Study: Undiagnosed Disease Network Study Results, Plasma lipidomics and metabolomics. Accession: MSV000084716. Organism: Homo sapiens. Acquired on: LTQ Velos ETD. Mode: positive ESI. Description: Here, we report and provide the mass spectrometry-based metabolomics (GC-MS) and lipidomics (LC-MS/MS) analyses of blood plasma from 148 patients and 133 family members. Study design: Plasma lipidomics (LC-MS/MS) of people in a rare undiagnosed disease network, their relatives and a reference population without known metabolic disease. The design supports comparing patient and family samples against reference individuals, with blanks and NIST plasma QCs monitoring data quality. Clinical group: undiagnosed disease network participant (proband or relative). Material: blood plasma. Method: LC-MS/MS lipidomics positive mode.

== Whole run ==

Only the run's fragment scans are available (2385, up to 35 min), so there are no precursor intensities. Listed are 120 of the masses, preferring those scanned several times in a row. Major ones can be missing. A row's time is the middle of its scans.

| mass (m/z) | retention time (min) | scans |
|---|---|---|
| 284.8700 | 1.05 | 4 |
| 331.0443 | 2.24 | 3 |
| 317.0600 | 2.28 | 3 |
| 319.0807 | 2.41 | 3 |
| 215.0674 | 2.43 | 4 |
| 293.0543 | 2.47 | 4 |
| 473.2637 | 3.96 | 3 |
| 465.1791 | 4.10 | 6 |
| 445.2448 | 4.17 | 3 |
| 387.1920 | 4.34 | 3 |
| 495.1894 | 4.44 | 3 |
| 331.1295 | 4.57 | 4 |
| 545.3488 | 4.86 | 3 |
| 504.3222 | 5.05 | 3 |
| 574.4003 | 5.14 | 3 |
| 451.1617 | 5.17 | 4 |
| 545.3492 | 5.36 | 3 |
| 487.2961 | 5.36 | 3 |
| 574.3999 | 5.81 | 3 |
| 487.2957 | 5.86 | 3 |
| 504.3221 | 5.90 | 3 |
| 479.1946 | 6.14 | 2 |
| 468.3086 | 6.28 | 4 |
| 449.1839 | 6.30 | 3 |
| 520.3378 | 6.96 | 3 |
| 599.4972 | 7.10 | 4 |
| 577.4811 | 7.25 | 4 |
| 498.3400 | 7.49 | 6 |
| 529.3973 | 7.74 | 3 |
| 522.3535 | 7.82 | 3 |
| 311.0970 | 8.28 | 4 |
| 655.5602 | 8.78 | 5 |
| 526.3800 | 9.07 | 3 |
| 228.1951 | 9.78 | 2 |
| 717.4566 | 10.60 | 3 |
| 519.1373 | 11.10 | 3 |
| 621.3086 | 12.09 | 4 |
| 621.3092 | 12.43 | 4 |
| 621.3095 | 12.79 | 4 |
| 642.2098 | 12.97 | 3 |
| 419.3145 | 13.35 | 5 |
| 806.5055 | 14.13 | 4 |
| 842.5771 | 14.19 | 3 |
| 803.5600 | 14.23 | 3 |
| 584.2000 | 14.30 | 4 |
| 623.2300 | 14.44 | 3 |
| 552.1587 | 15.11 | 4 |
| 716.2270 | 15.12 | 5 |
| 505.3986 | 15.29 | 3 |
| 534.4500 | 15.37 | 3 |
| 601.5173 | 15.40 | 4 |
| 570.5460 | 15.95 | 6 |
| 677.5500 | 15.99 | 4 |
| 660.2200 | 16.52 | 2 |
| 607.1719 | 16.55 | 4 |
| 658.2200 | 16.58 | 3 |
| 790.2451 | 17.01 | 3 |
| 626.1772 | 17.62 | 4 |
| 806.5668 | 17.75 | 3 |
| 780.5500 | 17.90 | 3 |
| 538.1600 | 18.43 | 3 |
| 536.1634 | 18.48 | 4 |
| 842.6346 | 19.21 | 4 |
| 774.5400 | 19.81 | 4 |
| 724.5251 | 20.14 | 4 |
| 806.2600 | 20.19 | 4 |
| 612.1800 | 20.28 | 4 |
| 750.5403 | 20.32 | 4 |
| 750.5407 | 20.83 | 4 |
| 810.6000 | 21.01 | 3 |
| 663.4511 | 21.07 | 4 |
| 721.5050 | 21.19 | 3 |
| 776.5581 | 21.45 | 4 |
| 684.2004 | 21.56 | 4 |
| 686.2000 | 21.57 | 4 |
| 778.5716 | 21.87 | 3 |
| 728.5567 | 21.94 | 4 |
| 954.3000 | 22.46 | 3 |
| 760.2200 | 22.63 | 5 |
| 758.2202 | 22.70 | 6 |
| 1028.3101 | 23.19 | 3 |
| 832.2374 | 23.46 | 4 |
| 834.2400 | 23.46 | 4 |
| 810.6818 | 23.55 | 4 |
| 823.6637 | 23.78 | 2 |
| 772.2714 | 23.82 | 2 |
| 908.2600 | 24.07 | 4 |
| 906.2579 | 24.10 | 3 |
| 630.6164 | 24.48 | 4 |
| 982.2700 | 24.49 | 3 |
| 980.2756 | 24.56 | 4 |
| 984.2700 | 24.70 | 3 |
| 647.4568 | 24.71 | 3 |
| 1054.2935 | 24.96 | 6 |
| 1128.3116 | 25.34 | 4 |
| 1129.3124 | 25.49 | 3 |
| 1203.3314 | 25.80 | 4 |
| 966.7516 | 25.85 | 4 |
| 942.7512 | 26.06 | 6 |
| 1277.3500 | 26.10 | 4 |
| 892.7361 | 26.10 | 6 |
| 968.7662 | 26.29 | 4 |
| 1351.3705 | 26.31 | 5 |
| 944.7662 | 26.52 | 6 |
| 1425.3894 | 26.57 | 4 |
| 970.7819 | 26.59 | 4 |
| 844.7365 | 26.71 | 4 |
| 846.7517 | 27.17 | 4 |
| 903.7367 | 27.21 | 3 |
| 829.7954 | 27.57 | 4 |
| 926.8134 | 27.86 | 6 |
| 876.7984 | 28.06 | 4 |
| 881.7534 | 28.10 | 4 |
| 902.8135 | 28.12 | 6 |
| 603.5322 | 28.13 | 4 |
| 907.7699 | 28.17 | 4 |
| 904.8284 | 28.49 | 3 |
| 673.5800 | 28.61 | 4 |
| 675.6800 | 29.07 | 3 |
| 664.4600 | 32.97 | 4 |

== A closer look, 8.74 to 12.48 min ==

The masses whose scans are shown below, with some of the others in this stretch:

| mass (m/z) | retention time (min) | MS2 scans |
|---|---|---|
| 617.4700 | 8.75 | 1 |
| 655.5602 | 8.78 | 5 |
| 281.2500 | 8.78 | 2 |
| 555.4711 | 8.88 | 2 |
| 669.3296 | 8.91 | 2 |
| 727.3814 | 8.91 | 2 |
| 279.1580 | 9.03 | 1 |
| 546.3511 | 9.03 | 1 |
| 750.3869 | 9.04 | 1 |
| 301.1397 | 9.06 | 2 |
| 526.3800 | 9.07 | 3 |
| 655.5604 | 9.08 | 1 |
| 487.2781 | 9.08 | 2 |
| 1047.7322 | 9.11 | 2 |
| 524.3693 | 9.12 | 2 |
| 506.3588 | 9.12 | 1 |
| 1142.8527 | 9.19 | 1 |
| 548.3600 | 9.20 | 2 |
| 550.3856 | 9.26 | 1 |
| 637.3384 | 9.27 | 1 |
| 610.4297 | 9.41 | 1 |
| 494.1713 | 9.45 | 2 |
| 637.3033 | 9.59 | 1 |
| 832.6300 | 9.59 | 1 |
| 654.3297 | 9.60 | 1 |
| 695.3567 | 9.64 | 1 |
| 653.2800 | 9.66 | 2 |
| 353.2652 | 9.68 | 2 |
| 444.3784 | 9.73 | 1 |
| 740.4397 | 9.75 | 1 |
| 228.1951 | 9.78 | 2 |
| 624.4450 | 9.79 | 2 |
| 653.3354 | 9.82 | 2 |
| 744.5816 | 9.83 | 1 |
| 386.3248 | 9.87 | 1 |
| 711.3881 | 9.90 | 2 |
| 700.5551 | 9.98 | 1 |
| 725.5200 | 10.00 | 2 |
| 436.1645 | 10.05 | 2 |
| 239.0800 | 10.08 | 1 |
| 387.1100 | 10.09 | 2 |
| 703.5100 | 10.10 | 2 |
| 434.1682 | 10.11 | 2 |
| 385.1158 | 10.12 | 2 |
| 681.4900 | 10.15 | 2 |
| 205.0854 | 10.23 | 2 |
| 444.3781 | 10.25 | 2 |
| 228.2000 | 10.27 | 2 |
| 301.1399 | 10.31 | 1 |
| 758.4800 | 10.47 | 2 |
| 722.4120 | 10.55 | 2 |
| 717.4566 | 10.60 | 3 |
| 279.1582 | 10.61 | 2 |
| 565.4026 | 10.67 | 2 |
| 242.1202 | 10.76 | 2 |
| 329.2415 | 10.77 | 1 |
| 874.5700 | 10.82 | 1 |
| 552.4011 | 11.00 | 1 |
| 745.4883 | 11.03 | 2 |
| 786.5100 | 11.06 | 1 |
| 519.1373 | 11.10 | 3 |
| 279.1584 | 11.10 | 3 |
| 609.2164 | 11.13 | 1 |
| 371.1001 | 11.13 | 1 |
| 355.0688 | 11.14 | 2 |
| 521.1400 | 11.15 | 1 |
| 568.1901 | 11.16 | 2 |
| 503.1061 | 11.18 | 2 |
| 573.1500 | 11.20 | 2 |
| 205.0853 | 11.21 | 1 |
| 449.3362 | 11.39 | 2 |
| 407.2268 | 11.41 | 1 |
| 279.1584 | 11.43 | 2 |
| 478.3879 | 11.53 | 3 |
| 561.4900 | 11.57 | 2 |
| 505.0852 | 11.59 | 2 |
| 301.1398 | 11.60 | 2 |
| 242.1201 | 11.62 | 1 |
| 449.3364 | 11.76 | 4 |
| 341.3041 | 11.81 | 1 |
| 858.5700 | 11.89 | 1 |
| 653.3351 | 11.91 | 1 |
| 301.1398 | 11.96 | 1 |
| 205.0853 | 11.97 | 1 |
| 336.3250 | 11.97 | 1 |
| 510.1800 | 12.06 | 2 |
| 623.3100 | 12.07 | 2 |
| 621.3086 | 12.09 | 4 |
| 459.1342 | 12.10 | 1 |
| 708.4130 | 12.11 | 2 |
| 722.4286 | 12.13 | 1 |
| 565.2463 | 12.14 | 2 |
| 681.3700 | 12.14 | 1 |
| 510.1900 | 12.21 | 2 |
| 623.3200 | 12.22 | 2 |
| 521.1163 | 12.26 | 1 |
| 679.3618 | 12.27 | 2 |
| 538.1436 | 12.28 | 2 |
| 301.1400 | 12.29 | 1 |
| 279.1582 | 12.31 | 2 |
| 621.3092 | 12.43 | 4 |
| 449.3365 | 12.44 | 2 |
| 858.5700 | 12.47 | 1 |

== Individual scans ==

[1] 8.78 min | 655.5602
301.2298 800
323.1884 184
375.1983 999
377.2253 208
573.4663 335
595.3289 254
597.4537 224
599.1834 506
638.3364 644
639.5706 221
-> Tentative composition C38H75N2O6+. A better scan would help confirm this.

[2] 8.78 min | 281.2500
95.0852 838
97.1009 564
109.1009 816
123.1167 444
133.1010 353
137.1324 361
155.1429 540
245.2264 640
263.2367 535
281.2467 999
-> Formula: undetermined. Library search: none.

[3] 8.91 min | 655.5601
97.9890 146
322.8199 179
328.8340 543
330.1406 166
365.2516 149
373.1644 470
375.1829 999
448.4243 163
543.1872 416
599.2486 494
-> Tentative composition C38H75N2O6+. A better scan would help confirm this.

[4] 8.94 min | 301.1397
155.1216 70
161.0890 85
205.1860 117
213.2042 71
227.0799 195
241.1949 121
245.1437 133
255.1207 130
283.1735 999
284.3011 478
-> Tentative composition C16H22NaO4+. A better scan would help confirm this.

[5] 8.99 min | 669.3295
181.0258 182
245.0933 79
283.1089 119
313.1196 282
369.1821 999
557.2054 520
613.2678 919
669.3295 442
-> Mass differences fit C4H8 to 613.2678. Formula candidates: C41H46N2NaO5+ 0.11. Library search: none.

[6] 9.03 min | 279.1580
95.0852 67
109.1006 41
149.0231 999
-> Tentatively Dibutyl phthalate, CCCCOC(=O)c1ccccc1C(=O)OCCCC or a related isomer (C16H22O4, [M+H]+).
Peaks:
149.0231 = C8H5O3+ (loss of C8H18O)
109.1006 = C8H13+ (loss of C8H10O4)
95.0852 = C7H11+ (loss of C9H12O4)

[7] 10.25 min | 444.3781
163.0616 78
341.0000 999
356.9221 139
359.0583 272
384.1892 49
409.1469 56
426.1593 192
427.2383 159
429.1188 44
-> Reads as siloxane background ion. A better scan would help confirm this.

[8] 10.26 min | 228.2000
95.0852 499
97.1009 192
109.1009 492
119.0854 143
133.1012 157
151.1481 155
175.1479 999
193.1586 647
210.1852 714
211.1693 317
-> Formula: undetermined. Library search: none.

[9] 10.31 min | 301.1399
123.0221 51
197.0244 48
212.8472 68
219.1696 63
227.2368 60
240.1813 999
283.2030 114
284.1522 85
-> Composition C16H22NaO4+; not identified further. Another ion of the same compound would help confirm this.

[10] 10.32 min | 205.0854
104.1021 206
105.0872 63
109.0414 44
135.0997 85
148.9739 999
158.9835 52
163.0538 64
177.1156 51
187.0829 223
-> Composition C12H13O3+; not identified further. A better scan would help confirm this. Some main peaks are unassigned, so the spectrum may be mixed.

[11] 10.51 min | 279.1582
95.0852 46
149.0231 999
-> Tentatively Dibutyl phthalate, CCCCOC(=O)c1ccccc1C(=O)OCCCC or a related isomer (C16H22O4, [M+H]+). Class: Benzene and substituted derivatives.
Peaks:
149.0231 = C8H5O3+ (loss of C8H18O)
95.0852 = C7H11+ (loss of C9H12O4)

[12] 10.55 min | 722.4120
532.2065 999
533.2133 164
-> Tentative composition C42H57N3NaO6+. A better scan would help confirm this. Some main peaks are unassigned, so the spectrum may be mixed.

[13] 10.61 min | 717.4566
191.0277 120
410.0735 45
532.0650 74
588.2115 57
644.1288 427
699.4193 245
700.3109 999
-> Tentative composition C42H61N4O6+. A better scan would help confirm this. Some main peaks are unassigned, so the spectrum may be mixed.

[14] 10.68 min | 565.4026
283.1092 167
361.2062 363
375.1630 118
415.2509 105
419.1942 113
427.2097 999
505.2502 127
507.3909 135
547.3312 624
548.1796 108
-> Composition C40H53O2+; not identified further. A better scan would help confirm this. Some main peaks are unassigned, so the spectrum may be mixed.

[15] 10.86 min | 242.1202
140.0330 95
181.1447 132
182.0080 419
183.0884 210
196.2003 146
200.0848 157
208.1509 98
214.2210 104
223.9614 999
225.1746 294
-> Tentative composition C12H20NO2S+. A better scan would help confirm this. Some main peaks are unassigned, so the spectrum may be mixed.

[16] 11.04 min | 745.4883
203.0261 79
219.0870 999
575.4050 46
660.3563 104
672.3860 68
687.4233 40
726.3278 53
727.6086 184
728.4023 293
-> Tentative composition C44H65N4O6+. Another ion of the same compound would help confirm this.
Peaks:
575.4050 = C33H55N2O6+ (loss of C11H10N2)
219.0870 = C10H11N4O2+

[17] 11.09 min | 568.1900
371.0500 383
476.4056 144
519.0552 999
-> Reads as siloxane background ion. A better scan would help confirm this.

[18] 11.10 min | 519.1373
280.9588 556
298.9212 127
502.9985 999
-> Reads as siloxane background ion. A better scan would help confirm this.

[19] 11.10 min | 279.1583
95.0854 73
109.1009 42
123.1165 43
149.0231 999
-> Tentatively Dibutyl phthalate, CCCCOC(=O)c1ccccc1C(=O)OCCCC or a related isomer (C16H22O4, [M+H]+). Class: Benzene and substituted derivatives.
Peaks:
149.0231 = C8H5O3+ (loss of C8H18O)
123.1165 = C9H15+ (loss of C7H8O4)
109.1009 = C8H13+ (loss of C8H10O4)
95.0854 = C7H11+ (loss of C9H12O4)

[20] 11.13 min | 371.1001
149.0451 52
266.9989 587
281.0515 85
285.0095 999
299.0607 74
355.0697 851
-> Reads as siloxane background ion. A better scan would help confirm this.

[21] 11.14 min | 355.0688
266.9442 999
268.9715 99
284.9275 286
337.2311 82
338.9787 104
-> Reads as inorganic or metal-containing ion. A better scan would help confirm this.

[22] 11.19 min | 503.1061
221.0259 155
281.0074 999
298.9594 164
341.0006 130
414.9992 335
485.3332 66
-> Reads as siloxane background ion. A better scan would help confirm this.

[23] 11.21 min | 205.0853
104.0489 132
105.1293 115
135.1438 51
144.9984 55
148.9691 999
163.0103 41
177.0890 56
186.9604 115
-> Composition C12H13O3+; not identified further. A better scan would help confirm this. Some main peaks are unassigned, so the spectrum may be mixed.

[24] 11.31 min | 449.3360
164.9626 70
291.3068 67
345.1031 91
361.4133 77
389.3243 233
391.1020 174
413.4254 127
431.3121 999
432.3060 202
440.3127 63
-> Composition C26H45N2O4+; not identified further. A better scan would help confirm this. Some main peaks are unassigned, so the spectrum may be mixed.

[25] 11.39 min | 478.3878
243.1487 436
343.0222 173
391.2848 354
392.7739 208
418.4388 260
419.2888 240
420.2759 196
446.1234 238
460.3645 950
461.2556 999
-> Tentative composition C29H52NO4+. Some main peaks are unassigned, so the spectrum may be mixed.

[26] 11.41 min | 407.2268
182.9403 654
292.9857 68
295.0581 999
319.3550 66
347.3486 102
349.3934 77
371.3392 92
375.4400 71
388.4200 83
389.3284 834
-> Tentative composition C20H39O4S2+. A better scan would help confirm this. Some main peaks are unassigned, so the spectrum may be mixed.

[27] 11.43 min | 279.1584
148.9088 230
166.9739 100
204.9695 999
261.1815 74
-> Composition C16H23O4+; not identified further. A better scan would help confirm this. Some main peaks are unassigned, so the spectrum may be mixed.

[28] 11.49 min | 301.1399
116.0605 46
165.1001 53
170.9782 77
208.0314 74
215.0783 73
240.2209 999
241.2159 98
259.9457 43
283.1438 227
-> Tentative composition C16H22NaO4+. A better scan would help confirm this.

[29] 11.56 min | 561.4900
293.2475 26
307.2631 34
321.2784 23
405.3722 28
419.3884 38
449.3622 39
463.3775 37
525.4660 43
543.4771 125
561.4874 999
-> Formula: undetermined. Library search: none.

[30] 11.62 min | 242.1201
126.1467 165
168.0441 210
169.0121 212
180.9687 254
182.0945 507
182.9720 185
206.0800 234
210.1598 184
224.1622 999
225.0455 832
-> Tentative composition C12H20NO2S+. A better scan would help confirm this. Some main peaks are unassigned, so the spectrum may be mixed.

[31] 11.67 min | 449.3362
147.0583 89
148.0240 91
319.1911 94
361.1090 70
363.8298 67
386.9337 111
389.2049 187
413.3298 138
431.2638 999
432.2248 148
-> Composition C26H45N2O4+; not identified further. A better scan would help confirm this. Some main peaks are unassigned, so the spectrum may be mixed.

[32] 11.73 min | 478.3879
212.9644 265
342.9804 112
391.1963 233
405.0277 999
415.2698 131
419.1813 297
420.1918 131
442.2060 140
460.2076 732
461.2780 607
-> Tentative composition C29H52NO4+. A better scan would help confirm this. Some main peaks are unassigned, so the spectrum may be mixed.

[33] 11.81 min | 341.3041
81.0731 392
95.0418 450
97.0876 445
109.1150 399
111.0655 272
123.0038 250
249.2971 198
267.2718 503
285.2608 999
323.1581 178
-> Composition C21H41O3+; not identified further. A better scan would help confirm this. Some main peaks are unassigned, so the spectrum may be mixed.

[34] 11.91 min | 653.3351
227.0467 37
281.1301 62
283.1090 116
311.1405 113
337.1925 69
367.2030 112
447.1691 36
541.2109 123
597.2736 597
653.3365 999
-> Mass differences fit C4H8 to 597.2736. Formula candidates: C34H55O8P2+ 0.55. If right, neutral C34H54O8P2, [M+H]+. Assuming C34H55O8P2+: fragment formulas: 597.2736 C30H47O8P2+, 541.2109 C26H39O8P2+, 447.1691 C20H33O7P2+, 367.2030 C20H32O4P+, 337.1925 C19H30O3P+, 311.1405 C16H24O4P+, 283.1090 C14H20O4P+, 281.1301 C15H22O3P+, 227.0467 C10H12O4P+. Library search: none.

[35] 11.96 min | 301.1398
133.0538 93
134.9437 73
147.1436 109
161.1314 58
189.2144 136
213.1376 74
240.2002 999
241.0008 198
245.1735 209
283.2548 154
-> Composition C16H22NaO4+; not identified further. A better scan would help confirm this.

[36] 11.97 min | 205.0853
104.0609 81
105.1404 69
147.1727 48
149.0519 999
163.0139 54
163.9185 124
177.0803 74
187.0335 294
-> Tentative composition C12H13O3+. A better scan would help confirm this. Some main peaks are unassigned, so the spectrum may be mixed.

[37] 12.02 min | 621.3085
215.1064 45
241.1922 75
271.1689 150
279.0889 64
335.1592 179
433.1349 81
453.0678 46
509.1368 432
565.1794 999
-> Composition C33H51O7P2+; not identified further. A better scan would help confirm this. Some main peaks are unassigned, so the spectrum may be mixed.

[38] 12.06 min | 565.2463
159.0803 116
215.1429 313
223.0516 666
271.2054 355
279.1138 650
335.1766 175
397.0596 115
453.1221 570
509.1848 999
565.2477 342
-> Tentative composition C29H43O7P2+.
Peaks:
565.2477 = precursor
509.1848 = C25H35O7P2+ (loss of C4H8)
453.1221 = C21H27O7P2+ (loss of C8H16)
397.0596 = C17H19O7P2+ (loss of C12H24)
335.1766 = C19H28O3P+
279.1138 = C15H20O3P+
271.2054 = C19H27O+
223.0516 = C11H12O3P+
215.1429 = C15H19O+
159.0803 = C11H11O+

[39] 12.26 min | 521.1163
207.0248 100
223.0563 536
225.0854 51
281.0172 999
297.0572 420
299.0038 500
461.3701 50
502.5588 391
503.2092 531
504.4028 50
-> Reads as siloxane background ion. A better scan would help confirm this.

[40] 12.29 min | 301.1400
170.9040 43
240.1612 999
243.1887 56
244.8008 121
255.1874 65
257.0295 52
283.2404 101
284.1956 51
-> Composition C16H22NaO4+; not identified further. Another ion of the same compound would help confirm this.

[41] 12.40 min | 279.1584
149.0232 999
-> Tentatively Dibutyl phthalate, CCCCOC(=O)c1ccccc1C(=O)OCCCC or a related isomer (C16H22O4, [M+H]+). Class: Benzene and substituted derivatives.
Peaks:
149.0232 = C8H5O3+ (loss of C8H18O)

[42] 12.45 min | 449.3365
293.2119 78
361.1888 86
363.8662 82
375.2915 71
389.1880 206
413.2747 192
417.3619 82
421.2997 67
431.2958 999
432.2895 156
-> Tentative composition C26H45N2O4+. A better scan would help confirm this. Some main peaks are unassigned, so the spectrum may be mixed.

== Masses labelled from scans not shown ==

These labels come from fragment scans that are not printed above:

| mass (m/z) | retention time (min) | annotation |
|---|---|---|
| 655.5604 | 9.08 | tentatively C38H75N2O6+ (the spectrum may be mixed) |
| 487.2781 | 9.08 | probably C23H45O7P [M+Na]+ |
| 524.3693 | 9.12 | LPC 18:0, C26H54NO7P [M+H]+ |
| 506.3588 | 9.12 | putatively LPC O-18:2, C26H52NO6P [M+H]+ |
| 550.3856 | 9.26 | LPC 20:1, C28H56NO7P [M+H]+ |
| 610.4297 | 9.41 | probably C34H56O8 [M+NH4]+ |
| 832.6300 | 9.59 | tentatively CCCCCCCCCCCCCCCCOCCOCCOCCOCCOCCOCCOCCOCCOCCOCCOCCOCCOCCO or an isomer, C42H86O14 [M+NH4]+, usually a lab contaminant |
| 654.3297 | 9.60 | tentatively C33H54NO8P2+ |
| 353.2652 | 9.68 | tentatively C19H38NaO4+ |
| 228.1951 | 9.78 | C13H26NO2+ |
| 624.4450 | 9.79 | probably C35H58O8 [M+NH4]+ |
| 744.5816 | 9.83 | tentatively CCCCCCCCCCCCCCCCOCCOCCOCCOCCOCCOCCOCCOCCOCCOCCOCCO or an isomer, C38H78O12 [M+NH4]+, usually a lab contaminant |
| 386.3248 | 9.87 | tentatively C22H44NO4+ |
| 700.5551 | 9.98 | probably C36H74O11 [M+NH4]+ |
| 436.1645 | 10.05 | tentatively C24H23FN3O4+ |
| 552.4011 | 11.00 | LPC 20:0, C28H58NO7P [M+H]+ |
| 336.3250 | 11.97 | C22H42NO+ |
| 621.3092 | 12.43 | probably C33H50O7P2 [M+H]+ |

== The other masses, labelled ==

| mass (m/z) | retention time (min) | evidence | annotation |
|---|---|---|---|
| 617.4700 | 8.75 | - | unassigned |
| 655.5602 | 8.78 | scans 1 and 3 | tentatively C38H75N2O6+ |
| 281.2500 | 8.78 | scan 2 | unassigned |
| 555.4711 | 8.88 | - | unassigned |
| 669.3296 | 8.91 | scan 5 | unassigned |
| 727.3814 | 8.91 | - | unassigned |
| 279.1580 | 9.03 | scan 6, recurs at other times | tentatively Dibutyl phthalate or an isomer, C16H22O4 [M+H]+, usually a lab contaminant (perhaps background, or a peak's tail) |
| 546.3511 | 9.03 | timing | probably [M+Na]+ of the molecule that gives 524.3693 (LPC 18:0) |
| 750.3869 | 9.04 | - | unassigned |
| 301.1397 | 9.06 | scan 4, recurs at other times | tentatively C16H22NaO4+ (perhaps background, or a peak's tail) |
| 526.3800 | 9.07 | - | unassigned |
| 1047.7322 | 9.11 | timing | probably [2M+H]+ of the molecule that gives 524.3693 (LPC 18:0) |
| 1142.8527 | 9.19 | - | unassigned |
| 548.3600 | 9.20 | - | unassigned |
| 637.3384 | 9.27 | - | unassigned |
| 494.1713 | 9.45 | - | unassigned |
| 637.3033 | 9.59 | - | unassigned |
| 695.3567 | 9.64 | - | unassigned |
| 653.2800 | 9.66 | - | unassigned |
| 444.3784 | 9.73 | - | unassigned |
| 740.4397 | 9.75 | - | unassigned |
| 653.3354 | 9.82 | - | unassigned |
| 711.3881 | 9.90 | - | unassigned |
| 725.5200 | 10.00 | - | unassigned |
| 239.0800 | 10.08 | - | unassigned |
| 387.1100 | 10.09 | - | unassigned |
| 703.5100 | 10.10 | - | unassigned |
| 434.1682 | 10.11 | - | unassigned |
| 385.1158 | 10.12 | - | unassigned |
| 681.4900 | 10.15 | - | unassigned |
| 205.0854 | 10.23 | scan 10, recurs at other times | probably C12H13O3+ (the spectrum may be mixed) (perhaps background, or a peak's tail) |
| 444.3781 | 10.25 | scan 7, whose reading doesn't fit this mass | unassigned |
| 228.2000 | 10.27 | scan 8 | unassigned |
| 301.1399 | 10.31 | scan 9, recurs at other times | probably C16H22NaO4+ (perhaps background, or a peak's tail) |
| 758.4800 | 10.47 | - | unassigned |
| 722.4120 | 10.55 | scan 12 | tentatively C42H57N3NaO6+ (the spectrum may be mixed) |
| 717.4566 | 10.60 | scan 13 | tentatively C42H61N4O6+ (the spectrum may be mixed) |
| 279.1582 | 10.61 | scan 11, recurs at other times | tentatively Dibutyl phthalate or an isomer, C16H22O4 [M+H]+, usually a lab contaminant (perhaps background, or a peak's tail) |
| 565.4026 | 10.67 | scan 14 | probably C40H53O2+ (the spectrum may be mixed) |
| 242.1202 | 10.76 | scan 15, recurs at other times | tentatively C12H20NO2S+ (the spectrum may be mixed) (perhaps background, or a peak's tail) |
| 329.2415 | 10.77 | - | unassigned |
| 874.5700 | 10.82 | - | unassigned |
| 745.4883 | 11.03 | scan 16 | tentatively C44H65N4O6+ |
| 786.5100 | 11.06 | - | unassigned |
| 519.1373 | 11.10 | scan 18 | probably a siloxane background ion |
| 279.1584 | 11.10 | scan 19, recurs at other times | tentatively Dibutyl phthalate or an isomer, C16H22O4 [M+H]+, usually a lab contaminant (perhaps background, or a peak's tail) |
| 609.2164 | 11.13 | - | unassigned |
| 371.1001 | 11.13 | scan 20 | probably a siloxane background ion |
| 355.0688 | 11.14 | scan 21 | probably an inorganic or metal-containing ion |
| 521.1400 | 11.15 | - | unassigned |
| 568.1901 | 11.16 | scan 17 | probably a siloxane background ion |
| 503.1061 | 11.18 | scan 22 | probably a siloxane background ion |
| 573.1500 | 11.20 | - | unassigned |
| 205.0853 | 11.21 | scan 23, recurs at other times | probably C12H13O3+ (the spectrum may be mixed) (perhaps background, or a peak's tail) |
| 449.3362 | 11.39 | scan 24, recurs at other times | probably C26H45N2O4+ (the spectrum may be mixed) (perhaps background, or a peak's tail) |
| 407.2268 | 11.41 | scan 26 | tentatively C20H39O4S2+ (the spectrum may be mixed) |
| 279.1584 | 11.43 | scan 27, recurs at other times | probably C16H23O4+ (the spectrum may be mixed) (perhaps background, or a peak's tail) |
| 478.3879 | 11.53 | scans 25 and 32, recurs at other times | tentatively C29H52NO4+ (the spectrum may be mixed) (perhaps background, or a peak's tail) |
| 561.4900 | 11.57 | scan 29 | unassigned |
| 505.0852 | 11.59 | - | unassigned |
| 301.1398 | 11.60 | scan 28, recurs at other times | tentatively C16H22NaO4+ (perhaps background, or a peak's tail) |
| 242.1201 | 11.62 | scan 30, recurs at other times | tentatively C12H20NO2S+ (the spectrum may be mixed) (perhaps background, or a peak's tail) |
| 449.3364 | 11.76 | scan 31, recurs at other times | probably C26H45N2O4+ (the spectrum may be mixed) (perhaps background, or a peak's tail) |
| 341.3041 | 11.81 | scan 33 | probably C21H41O3+ (the spectrum may be mixed) |
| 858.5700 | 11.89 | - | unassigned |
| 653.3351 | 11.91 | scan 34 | unassigned |
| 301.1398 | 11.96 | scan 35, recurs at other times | probably C16H22NaO4+ (perhaps background, or a peak's tail) |
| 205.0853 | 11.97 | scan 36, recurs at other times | tentatively C12H13O3+ (the spectrum may be mixed) (perhaps background, or a peak's tail) |
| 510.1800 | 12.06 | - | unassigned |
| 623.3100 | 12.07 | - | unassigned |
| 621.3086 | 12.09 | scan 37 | probably C33H51O7P2+ (the spectrum may be mixed) |
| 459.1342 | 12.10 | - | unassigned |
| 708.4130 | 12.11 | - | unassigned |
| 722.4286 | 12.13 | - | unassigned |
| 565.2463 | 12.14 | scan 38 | tentatively C29H43O7P2+ |
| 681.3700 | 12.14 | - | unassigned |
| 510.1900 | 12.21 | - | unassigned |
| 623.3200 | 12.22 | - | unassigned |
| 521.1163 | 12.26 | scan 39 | probably a siloxane background ion |
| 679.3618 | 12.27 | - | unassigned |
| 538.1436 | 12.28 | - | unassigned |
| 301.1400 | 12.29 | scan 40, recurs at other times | probably C16H22NaO4+ (perhaps background, or a peak's tail) |
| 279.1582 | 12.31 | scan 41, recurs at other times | tentatively Dibutyl phthalate or an isomer, C16H22O4 [M+H]+, usually a lab contaminant (perhaps background, or a peak's tail) |
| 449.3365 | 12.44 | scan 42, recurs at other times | tentatively C26H45N2O4+ (the spectrum may be mixed) (perhaps background, or a peak's tail) |
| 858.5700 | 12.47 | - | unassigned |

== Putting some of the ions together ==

- At 9.12 min, 3 masses probably come from one molecule, LPC 18:0 (C26H54NO7P): 524.3693 [M+H]+, 546.3511 [M+Na]+ and 1047.7322 [2M+H]+.